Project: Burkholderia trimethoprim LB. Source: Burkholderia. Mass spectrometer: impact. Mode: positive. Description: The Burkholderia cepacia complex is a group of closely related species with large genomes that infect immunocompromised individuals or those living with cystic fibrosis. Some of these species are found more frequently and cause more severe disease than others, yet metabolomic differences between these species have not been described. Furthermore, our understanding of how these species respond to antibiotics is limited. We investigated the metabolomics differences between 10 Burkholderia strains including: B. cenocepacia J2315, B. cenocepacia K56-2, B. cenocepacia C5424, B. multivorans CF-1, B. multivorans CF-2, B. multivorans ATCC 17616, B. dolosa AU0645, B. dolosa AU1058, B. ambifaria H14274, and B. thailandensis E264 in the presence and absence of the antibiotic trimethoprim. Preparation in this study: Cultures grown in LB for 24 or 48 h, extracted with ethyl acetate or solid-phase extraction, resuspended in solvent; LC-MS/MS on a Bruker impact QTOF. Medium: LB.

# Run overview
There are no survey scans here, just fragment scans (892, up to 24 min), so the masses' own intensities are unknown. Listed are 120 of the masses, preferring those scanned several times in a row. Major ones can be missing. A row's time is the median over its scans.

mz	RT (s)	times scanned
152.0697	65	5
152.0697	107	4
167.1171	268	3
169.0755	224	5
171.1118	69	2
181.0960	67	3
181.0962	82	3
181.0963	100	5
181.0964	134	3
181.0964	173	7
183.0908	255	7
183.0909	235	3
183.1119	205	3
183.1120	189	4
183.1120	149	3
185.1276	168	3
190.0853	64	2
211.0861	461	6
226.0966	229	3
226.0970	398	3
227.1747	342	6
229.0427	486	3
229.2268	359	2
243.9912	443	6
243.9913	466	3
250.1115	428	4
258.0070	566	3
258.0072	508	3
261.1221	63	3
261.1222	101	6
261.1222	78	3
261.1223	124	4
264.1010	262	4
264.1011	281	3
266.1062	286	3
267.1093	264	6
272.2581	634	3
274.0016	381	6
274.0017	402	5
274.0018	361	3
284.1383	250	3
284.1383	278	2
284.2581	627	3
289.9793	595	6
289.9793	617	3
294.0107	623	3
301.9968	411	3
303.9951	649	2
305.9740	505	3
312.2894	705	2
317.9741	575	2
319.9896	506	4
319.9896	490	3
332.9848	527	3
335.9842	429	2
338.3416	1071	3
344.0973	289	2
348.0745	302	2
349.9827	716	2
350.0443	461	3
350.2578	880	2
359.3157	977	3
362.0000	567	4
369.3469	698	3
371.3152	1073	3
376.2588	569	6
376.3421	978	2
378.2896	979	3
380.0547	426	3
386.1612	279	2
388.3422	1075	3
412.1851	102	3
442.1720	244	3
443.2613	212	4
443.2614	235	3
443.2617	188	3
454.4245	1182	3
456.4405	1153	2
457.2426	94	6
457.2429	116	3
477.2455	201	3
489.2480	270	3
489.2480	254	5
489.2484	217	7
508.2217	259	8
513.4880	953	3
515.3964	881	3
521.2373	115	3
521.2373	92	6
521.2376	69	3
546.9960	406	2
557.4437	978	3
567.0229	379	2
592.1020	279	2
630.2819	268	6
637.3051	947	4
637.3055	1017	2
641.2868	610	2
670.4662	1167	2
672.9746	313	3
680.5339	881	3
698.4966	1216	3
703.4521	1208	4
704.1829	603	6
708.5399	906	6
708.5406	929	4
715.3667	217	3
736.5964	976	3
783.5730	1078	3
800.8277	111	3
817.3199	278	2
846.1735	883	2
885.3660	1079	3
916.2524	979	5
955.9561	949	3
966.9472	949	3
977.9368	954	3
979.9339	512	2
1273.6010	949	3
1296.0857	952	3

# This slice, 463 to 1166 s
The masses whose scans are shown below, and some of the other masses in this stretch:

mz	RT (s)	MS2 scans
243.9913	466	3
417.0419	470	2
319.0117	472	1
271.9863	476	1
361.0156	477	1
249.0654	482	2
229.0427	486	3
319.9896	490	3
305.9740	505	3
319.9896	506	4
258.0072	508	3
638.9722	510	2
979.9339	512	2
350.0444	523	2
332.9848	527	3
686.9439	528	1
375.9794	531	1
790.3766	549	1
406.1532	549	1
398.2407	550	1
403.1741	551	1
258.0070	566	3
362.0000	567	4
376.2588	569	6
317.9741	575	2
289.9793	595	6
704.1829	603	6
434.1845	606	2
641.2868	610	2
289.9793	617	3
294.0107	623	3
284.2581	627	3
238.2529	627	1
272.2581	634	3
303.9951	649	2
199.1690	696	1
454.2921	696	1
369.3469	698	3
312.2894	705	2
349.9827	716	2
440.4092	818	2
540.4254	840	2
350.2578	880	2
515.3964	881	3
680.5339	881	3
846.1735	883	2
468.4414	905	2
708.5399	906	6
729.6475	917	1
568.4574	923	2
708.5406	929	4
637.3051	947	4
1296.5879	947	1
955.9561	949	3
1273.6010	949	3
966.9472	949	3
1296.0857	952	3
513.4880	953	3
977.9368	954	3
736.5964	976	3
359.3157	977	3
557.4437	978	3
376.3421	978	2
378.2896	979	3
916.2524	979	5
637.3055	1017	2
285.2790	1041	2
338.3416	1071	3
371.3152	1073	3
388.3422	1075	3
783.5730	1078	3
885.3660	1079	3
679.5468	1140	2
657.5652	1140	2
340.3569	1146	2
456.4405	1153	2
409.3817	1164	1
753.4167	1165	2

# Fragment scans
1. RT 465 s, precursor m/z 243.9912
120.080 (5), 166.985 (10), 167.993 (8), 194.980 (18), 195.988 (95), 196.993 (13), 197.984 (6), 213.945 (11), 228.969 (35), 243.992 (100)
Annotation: Likely formula C9H9NOS3 ([M+H]+, ion C9H10NOS3+). (p = 0.98). Class: Benzothiazoles.
Structure candidates for C9H9NOS3 [M+H]+, most likely first: CSc1c(O)cc2scnc2c1SC (in silico): 0.07 | CSc1nc2ccc(O)c(SC)c2s1 (in silico): 0.04 | something else: 0.89
Peaks: 120.080 C8H10N+ | 167.993 C7H6NS2+ (C2H4OS lost) | 195.988 C8H6NOS2+ (CH4S lost) | 213.945 C7H4NOS3+ (C2H6 lost) | 243.992 C9H10NOS3+ (precursor)

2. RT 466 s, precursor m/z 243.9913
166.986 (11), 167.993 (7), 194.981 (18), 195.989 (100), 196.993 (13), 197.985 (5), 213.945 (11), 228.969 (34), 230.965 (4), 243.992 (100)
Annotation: Likely formula C9H9NOS3 ([M+H]+, ion C9H10NOS3+). (p = 0.98).
Structure candidates for C9H9NOS3 [M+H]+, most likely first: CSc1c(O)cc2scnc2c1SC (in silico): 0.07 | CSc1nc2ccc(O)c(SC)c2s1 (in silico): 0.04 | something else: 0.89
Peaks: 167.993 C7H6NS2+ (C2H4OS lost) | 195.989 C8H6NOS2+ (CH4S lost) | 213.945 C7H4NOS3+ (C2H6 lost) | 243.992 C9H10NOS3+ (precursor)

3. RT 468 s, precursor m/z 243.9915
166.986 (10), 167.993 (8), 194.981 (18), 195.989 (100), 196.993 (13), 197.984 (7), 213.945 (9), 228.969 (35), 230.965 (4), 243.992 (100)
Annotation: Likely formula C9H9NOS3 ([M+H]+, ion C9H10NOS3+). (p = 0.98).
Structure candidates for C9H9NOS3 [M+H]+, most likely first: CSc1c(O)cc2scnc2c1SC (in silico): 0.07 | CSc1nc2ccc(O)c(SC)c2s1 (in silico): 0.04 | something else: 0.89
Peaks: 167.993 C7H6NS2+ (C2H4OS lost) | 195.989 C8H6NOS2+ (CH4S lost) | 213.945 C7H4NOS3+ (C2H6 lost) | 243.992 C9H10NOS3+ (precursor)

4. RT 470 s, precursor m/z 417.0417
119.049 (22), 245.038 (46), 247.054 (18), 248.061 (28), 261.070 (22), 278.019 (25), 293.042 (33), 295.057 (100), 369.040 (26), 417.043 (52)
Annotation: Precursor loses CH4S to 369.040. Ranked ion formulas (unconfirmed): C15H17N2O8S2+, score 0.09.

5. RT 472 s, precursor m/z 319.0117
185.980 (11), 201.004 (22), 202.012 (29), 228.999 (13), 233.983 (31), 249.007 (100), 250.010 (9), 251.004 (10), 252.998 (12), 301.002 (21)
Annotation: Reads as iron adduct ion (FeC13H13NO5+). (p = 0.56)

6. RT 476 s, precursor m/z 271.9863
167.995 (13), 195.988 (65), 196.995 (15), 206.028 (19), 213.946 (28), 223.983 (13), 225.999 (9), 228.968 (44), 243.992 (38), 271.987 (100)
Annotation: Precursor loses CO to 243.992, CH4S to 223.983. Ranked ion formulas (unconfirmed): C9H6NO7S+, score 0.14.

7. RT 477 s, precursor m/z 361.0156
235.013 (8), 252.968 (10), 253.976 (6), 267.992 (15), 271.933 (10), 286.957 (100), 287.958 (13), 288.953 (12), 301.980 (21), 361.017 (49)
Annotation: Likely inorganic or metal-containing ion. (p = 0.80)

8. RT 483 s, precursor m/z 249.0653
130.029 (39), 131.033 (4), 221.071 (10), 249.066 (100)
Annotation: C15H8N2O2, seen as [M+H]+; assigned to Tryptanthrin, O=C1c2ccccc2-n2c1nc1ccccc1c2=O. (p = 0.96). Class: Diazanaphthalenes.
Structure candidates for C15H8N2O2 [M+H]+, most likely first: Tryptanthrin, O=C1c2ccccc2-n2c1nc1ccccc1c2=O: 0.96 | something else: 0.04
Peaks: 221.071 C14H9N2O+ (CO lost) | 249.066 C15H9N2O2+ (precursor)

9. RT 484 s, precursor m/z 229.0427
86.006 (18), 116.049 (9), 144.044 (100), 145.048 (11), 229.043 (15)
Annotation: Likely formula C12H8N2OS ([M+H]+, ion C12H9N2OS+). (p = 1.00).
Peaks: 86.006 C3H4NS+ | 116.049 C8H6N+ | 144.044 C9H6NO+ (C3H3NS lost) | 229.043 C12H9N2OS+ (precursor)

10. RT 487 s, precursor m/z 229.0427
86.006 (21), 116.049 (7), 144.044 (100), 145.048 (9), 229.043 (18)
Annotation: Likely formula C12H8N2OS ([M+H]+, ion C12H9N2OS+). (p = 1.00).
Peaks: 86.006 C3H4NS+ | 116.049 C8H6N+ | 144.044 C9H6NO+ (C3H3NS lost) | 229.043 C12H9N2OS+ (precursor)

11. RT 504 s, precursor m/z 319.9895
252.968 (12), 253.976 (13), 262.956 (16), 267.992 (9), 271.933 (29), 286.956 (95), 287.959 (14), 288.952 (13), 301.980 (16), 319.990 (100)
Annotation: Likely inorganic or metal-containing ion. (p = 0.80)

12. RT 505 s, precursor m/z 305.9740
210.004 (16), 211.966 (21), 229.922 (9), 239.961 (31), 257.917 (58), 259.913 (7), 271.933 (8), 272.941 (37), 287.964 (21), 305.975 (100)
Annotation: Likely inorganic or metal-containing ion. (p = 0.80)

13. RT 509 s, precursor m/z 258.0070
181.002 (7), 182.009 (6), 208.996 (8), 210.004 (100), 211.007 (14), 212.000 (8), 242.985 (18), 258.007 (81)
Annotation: Ion formula probably C10H12NOS3+. (p = 0.54).
Structure candidates for C10H11NOS3 [M+H]+, most likely first: CSc1cc(O)c(SC)c2sc(C)nc12 (in silico): 0.13 | something else: 0.87
Peaks: 182.009 C8H8NS2+ (C2H4OS lost) | 210.004 C9H8NOS2+ (CH4S lost) | 258.007 C10H12NOS3+ (precursor)

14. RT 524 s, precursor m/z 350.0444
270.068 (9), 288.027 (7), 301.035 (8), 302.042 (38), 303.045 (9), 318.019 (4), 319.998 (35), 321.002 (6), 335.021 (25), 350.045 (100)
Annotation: Reads as iron adduct ion (FeC15H18O6+). (p = 0.73)

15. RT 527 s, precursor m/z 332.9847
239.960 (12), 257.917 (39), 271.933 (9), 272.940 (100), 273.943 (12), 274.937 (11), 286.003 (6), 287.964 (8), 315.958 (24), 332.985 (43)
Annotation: Likely inorganic or metal-containing ion. (p = 0.80)

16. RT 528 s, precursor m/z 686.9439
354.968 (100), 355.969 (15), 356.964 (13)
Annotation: Likely inorganic or metal-containing ion. (p = 0.80)

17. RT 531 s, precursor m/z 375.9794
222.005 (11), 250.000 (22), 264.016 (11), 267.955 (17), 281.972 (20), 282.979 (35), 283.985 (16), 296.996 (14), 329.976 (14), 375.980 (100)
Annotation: Precursor loses CH2O2 to 329.976.

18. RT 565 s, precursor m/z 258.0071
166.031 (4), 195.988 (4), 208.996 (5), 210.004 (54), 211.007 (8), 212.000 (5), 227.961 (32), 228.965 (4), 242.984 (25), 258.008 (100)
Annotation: Ion formula probably C10H12NOS3+. (p = 0.54).
Structure candidates for C10H11NOS3 [M+H]+, most likely first: CSc1cc(O)c(SC)c2sc(C)nc12 (in silico): 0.13 | something else: 0.87
Peaks: 166.031 C8H8NOS+ (C2H4S2 lost) | 195.988 C8H6NOS2+ (C2H6S lost) | 210.004 C9H8NOS2+ (CH4S lost) | 227.961 C8H6NOS3+ (C2H6 lost) | 258.008 C10H12NOS3+ (precursor)

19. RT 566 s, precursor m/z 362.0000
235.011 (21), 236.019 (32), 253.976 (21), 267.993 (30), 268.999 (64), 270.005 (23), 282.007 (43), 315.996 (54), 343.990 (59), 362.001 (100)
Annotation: Likely metal adduct ion. (p = 0.61)

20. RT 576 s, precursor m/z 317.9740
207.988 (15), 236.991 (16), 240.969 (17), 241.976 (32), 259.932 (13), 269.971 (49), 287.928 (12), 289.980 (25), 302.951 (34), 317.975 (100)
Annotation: Likely inorganic or metal-containing ion. (p = 0.80)

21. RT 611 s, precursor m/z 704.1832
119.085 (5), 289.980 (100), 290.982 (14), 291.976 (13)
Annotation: Low-mass fragments fit 119.085 C9H11+. Ranked ion formulas (unconfirmed): C32H34NO17+, score 0.25.

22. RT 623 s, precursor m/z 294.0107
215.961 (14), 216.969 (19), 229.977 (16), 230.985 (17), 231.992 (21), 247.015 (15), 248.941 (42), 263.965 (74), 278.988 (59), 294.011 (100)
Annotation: Likely inorganic or metal-containing ion. (p = 0.80)

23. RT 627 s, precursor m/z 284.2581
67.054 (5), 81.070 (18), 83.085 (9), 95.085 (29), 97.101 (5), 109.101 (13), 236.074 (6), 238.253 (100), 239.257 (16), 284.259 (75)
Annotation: Likely formula C17H33NO2 ([M+H]+, ion C17H34NO2+). (p = 0.95).
Structure candidates for C17H33NO2 [M+H]+, most likely first: CCCCCCCCCCCC1CCCC(C(=O)O)N1 (in silico): 0.09 | CCCCCCC=CCCCCCCCC(N)C(=O)O (in silico): 0.08 | 5-dodecylpyrrolidine-2-carboxylic acid, CCCCCCCCCCCCC1CCC(C(=O)O)N1: 0.08 | something else: 0.75
Peaks: 67.054 C5H7+ | 81.070 C6H9+ | 83.085 C6H11+ | 95.085 C7H11+ | 97.101 C7H13+ | 109.101 C8H13+ | 238.253 C16H32N+ (CH2O2 lost) | 284.259 C17H34NO2+ (precursor)

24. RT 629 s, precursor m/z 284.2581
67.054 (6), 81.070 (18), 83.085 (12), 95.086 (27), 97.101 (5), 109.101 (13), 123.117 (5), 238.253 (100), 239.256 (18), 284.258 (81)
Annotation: Likely formula C17H33NO2 ([M+H]+, ion C17H34NO2+). (p = 0.96).
Structure candidates for C17H33NO2 [M+H]+, most likely first: CCCCCCCCCCCC1CCCC(C(=O)O)N1 (in silico): 0.09 | CCCCCCC=CCCCCCCCC(N)C(=O)O (in silico): 0.08 | 5-dodecylpyrrolidine-2-carboxylic acid, CCCCCCCCCCCCC1CCC(C(=O)O)N1: 0.08 | something else: 0.75
Peaks: 67.054 C5H7+ | 81.070 C6H9+ | 83.085 C6H11+ | 95.086 C7H11+ | 97.101 C7H13+ | 109.101 C8H13+ | 123.117 C9H15+ | 238.253 C16H32N+ (CH2O2 lost) | 284.258 C17H34NO2+ (precursor)

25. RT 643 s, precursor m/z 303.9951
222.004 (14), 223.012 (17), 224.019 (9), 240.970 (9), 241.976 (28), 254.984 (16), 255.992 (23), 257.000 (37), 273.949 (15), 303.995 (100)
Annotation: Precursor loses CH4S to 255.992. Ranked ion formulas (unconfirmed): C10H10NO6S2+, score 0.36.

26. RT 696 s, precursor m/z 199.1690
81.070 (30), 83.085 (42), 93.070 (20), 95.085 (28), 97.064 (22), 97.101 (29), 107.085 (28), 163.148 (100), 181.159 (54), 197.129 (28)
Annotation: Tentatively 5-Dodecanolide, CCCCCCCC1CCCC(=O)O1 (C12H22O2, [M+H]+). (p = 0.64).
Structure candidates, most likely first: 5-Dodecanolide, CCCCCCCC1CCCC(=O)O1 as [M+H]+: 0.64 | 7-Hexyloxepan-2-one, CCCCCCC1CCCCC(=O)O1 as [M+H]+: 0.07 | 3-hydroxylauric acid, CCCCCCCCCC(O)CC(=O)O as [M+H-H2O]+: 0.06 | gamma-Dodecalactone, CCCCCCCCC1CCC(=O)O1 as [M+H]+: 0.03 | something else: 0.20
Peaks: 81.070 C6H9+ | 83.085 C6H11+ | 93.070 C7H9+ | 95.085 C7H11+ | 97.064 C6H9O+ | 97.101 C7H13+ | 107.085 C8H11+ | 163.148 C12H19+ (2 H2O lost) | 181.159 C12H21O+ (H2O lost)

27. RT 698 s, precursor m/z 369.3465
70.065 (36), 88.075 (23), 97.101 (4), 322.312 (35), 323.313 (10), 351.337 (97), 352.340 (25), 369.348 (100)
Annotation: Likely formula C22H44N2O2 ([M+H]+, ion C22H45N2O2+). (p = 0.74).
Peaks: 70.065 C4H8N+ | 88.075 C4H10NO+ | 97.101 C7H13+ | 322.312 C21H40NO+ (CH5NO lost) | 351.337 C22H43N2O+ (H2O lost) | 369.348 C22H45N2O2+ (precursor)

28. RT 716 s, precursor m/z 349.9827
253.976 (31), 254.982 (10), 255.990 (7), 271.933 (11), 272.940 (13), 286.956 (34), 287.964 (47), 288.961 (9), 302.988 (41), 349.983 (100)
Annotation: Likely inorganic or metal-containing ion. (p = 0.80)

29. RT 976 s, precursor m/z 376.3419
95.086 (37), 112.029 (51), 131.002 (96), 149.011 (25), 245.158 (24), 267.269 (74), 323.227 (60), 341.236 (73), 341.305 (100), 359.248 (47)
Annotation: A weak lead: MG 18:0, C21H42O4, [M+NH4]+. Much of the strong signal is not assigned to this ion.

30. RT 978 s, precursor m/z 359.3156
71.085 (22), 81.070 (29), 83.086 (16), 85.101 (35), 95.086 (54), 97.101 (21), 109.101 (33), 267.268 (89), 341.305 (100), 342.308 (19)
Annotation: Appears at about the same time as scan 29, and the two masses fit one molecule, C21H42O4, as [M+NH4]+ there and [M+H]+ here. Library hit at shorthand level: MG 18:0 | C21H42O4 | [M+H]+.
Peaks: 71.085 C5H11+ | 81.070 C6H9+ | 83.086 C6H11+ | 85.101 C6H13+ | 95.086 C7H11+ | 97.101 C7H13+ | 109.101 C8H13+ | 267.268 C18H35O+ (C3H8O3 lost) | 341.305 C21H41O3+ (H2O lost)

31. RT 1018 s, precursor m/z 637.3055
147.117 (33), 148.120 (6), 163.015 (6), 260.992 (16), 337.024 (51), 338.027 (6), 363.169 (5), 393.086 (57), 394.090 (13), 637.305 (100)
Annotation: Low-mass fragments fit 147.117 C11H15+.

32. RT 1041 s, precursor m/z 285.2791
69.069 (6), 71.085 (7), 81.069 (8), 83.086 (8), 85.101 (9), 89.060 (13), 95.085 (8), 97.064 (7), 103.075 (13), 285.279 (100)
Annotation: [M+H]+ of C18H36O2; a weak lead is stearic acid, CCCCCCCCCCCCCCCCCC(=O)O or something close to it. (p = 0.55). Class: Fatty Acyls.
Peaks: 69.069 C5H9+ | 71.085 C5H11+ | 81.069 C6H9+ | 83.086 C6H11+ | 85.101 C6H13+ | 95.085 C7H11+ | 97.064 C6H9O+ | 103.075 C5H11O2+ | 285.279 C18H37O2+ (precursor)

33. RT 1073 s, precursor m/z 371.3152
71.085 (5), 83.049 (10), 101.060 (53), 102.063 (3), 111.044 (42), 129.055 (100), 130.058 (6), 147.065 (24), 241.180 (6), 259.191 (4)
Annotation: Neutral formula C22H42O4 ([M+H]+); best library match Di(2-ethylhexyl) adipate, SMILES O(CC(CC)CCCC)C(=O)CCCCC(=O)OCC(CC)CCCC.
Peaks: 71.085 C5H11+ | 83.049 C5H7O+ | 101.060 C5H9O2+ | 111.044 C6H7O2+ | 129.055 C6H9O3+ | 147.065 C6H11O4+ | 241.180 C14H25O3+ (piece *C(=O)CCCCC(=O)OCC(CC)CCCC) | 259.191 C14H27O4+ (piece *OC(=O)CCCCC(=O)OCC(CC)CCCC)

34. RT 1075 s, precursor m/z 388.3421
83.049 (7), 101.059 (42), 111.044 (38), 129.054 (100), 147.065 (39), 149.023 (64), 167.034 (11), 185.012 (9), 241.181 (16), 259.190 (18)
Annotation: Appears at about the same time as scan 33, and together they fit one molecule, C22H42O4, as [M+H]+ there and [M+NH4]+ here. [M+NH4]+ of C22H42O4; a weak lead is Di(2-ethylhexyl) adipate, CCCCC(CC)COC(=O)CCCCC(=O)OCC(CC)CCCC or something close to it. (p = 0.63).
Structure candidates for C22H42O4 [M+NH4]+, most likely first: Di(2-ethylhexyl) adipate, CCCCC(CC)COC(=O)CCCCC(=O)OCC(CC)CCCC: 0.48 | Dioctyl adipate, CCCCCCCCOC(=O)CCCCC(=O)OCCCCCCCC: 0.13 | bis(6-methylheptyl) hexanedioate, CC(C)CCCCCOC(=O)CCCCC(=O)OCCCCCC(C)C: 0.06 | bis(2,2,4-trimethylpentyl) hexanedioate, CC(C)CC(C)(C)COC(=O)CCCCC(=O)OCC(C)(C)CC(C)C: 0.03 | something else: 0.30
Peaks: 83.049 C5H7O+ | 101.059 C5H9O2+ | 111.044 C6H7O2+ | 129.054 C6H9O3+ | 147.065 C6H11O4+ | 259.190 C14H27O4+

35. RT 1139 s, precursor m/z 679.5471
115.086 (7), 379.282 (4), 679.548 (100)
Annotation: Ion formula probably C39H76NaO7+. Another ion of the same compound would help confirm this.

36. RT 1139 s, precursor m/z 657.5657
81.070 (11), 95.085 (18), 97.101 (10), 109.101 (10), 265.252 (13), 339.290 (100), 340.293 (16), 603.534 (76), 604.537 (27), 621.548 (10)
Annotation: Ion formula probably C39H77O7+.
Peaks: 81.070 C6H9+ | 95.085 C7H11+ | 97.101 C7H13+ | 109.101 C8H13+ | 265.252 C18H33O+ | 339.290 C21H39O3+ | 603.534 C39H71O4+ (3 H2O lost) | 621.548 C39H73O5+ (2 H2O lost)

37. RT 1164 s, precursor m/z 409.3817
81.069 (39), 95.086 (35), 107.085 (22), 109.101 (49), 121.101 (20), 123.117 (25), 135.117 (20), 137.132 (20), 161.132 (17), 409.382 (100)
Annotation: Ion formula C30H49+; adduct and structure open. This scan alone may not settle the call. (p = 0.98).
Peaks: 81.069 C6H9+ | 95.086 C7H11+ | 107.085 C8H11+ | 109.101 C8H13+ | 121.101 C9H13+ | 123.117 C9H15+ | 135.117 C10H15+ | 137.132 C10H17+ | 161.132 C12H17+ | 409.382 C30H49+ (precursor)

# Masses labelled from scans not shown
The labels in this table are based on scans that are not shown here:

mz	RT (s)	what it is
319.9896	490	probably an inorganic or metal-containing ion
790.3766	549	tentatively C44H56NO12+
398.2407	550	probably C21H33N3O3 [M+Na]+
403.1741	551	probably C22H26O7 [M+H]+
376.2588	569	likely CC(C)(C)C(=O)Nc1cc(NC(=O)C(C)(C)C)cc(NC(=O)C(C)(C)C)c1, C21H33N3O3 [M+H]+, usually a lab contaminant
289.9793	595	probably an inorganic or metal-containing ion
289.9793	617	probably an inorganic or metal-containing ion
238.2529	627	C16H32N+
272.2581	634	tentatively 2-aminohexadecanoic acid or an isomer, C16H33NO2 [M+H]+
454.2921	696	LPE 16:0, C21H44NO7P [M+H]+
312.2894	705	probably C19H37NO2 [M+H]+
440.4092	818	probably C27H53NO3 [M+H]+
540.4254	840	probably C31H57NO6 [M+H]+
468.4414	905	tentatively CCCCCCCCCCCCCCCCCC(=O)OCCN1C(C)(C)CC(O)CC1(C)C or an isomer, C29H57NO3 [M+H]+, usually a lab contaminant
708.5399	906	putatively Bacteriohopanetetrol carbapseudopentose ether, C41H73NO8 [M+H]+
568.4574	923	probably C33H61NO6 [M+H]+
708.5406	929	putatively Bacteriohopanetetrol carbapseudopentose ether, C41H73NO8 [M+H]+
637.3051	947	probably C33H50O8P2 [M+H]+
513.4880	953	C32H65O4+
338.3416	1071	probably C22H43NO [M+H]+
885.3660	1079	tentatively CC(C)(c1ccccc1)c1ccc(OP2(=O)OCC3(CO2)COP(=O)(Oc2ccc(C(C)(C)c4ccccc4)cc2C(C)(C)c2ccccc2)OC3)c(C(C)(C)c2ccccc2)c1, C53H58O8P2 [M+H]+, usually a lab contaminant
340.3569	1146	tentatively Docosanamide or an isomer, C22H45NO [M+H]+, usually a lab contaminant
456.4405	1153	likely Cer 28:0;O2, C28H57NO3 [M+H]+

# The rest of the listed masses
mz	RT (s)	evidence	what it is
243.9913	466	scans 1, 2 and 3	probably C9H9NOS3 [M+H]+
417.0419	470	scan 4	unlabelled
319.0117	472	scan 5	probably an iron adduct ion
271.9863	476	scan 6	unlabelled
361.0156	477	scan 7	probably an inorganic or metal-containing ion
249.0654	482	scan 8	Tryptanthrin, C15H8N2O2 [M+H]+
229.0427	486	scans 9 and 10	probably C12H8N2OS [M+H]+
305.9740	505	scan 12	probably an inorganic or metal-containing ion
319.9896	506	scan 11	probably an inorganic or metal-containing ion
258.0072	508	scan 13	tentatively C10H12NOS3+
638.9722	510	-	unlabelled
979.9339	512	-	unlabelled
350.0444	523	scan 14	probably an iron adduct ion
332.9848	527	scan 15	probably an inorganic or metal-containing ion
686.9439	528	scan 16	probably an inorganic or metal-containing ion
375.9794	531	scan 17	unlabelled
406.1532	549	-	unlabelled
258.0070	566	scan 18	tentatively C10H12NOS3+
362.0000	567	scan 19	probably a metal adduct ion
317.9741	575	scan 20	probably an inorganic or metal-containing ion
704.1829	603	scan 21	unlabelled
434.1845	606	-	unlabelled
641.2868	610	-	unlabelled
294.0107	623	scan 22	probably an inorganic or metal-containing ion
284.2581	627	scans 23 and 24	probably C17H33NO2 [M+H]+
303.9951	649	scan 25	unlabelled
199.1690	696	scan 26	tentatively 5-Dodecanolide, C12H22O2 [M+H]+
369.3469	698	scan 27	probably C22H44N2O2 [M+H]+
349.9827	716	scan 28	probably an inorganic or metal-containing ion
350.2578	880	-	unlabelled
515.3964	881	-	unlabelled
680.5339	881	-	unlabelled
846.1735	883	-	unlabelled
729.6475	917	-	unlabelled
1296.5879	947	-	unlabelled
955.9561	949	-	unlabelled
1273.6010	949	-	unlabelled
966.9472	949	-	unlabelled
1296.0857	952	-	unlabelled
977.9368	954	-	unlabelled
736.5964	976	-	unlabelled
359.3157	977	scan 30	putatively MG 18:0, C21H42O4 [M+H]+
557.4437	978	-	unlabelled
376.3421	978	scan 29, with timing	probably [M+NH4]+ of the molecule that gives 359.3157 (putatively MG 18:0)
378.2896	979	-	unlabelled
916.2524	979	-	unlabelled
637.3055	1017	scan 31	unlabelled
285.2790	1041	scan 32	tentatively stearic acid or an isomer, C18H36O2 [M+H]+
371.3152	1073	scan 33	putatively Di(2-ethylhexyl) adipate, C22H42O4 [M+H]+, usually a lab contaminant
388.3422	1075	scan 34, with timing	probably [M+NH4]+ of the molecule that gives 371.3152 (putatively Di(2-ethylhexyl) adipate), usually a lab contaminant
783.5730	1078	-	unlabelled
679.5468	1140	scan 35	tentatively C39H76NaO7+
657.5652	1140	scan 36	tentatively C39H77O7+
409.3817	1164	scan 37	probably C30H49+
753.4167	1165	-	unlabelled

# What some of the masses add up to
- At 977 s, 2 masses probably come from one molecule, putatively MG 18:0 (C21H42O4): 359.3157 [M+H]+ and 376.3421 [M+NH4]+.
- At 1073 s, 2 masses probably come from one molecule, putatively Di(2-ethylhexyl) adipate (C22H42O4), usually a lab contaminant: 371.3152 [M+H]+ and 388.3422 [M+NH4]+.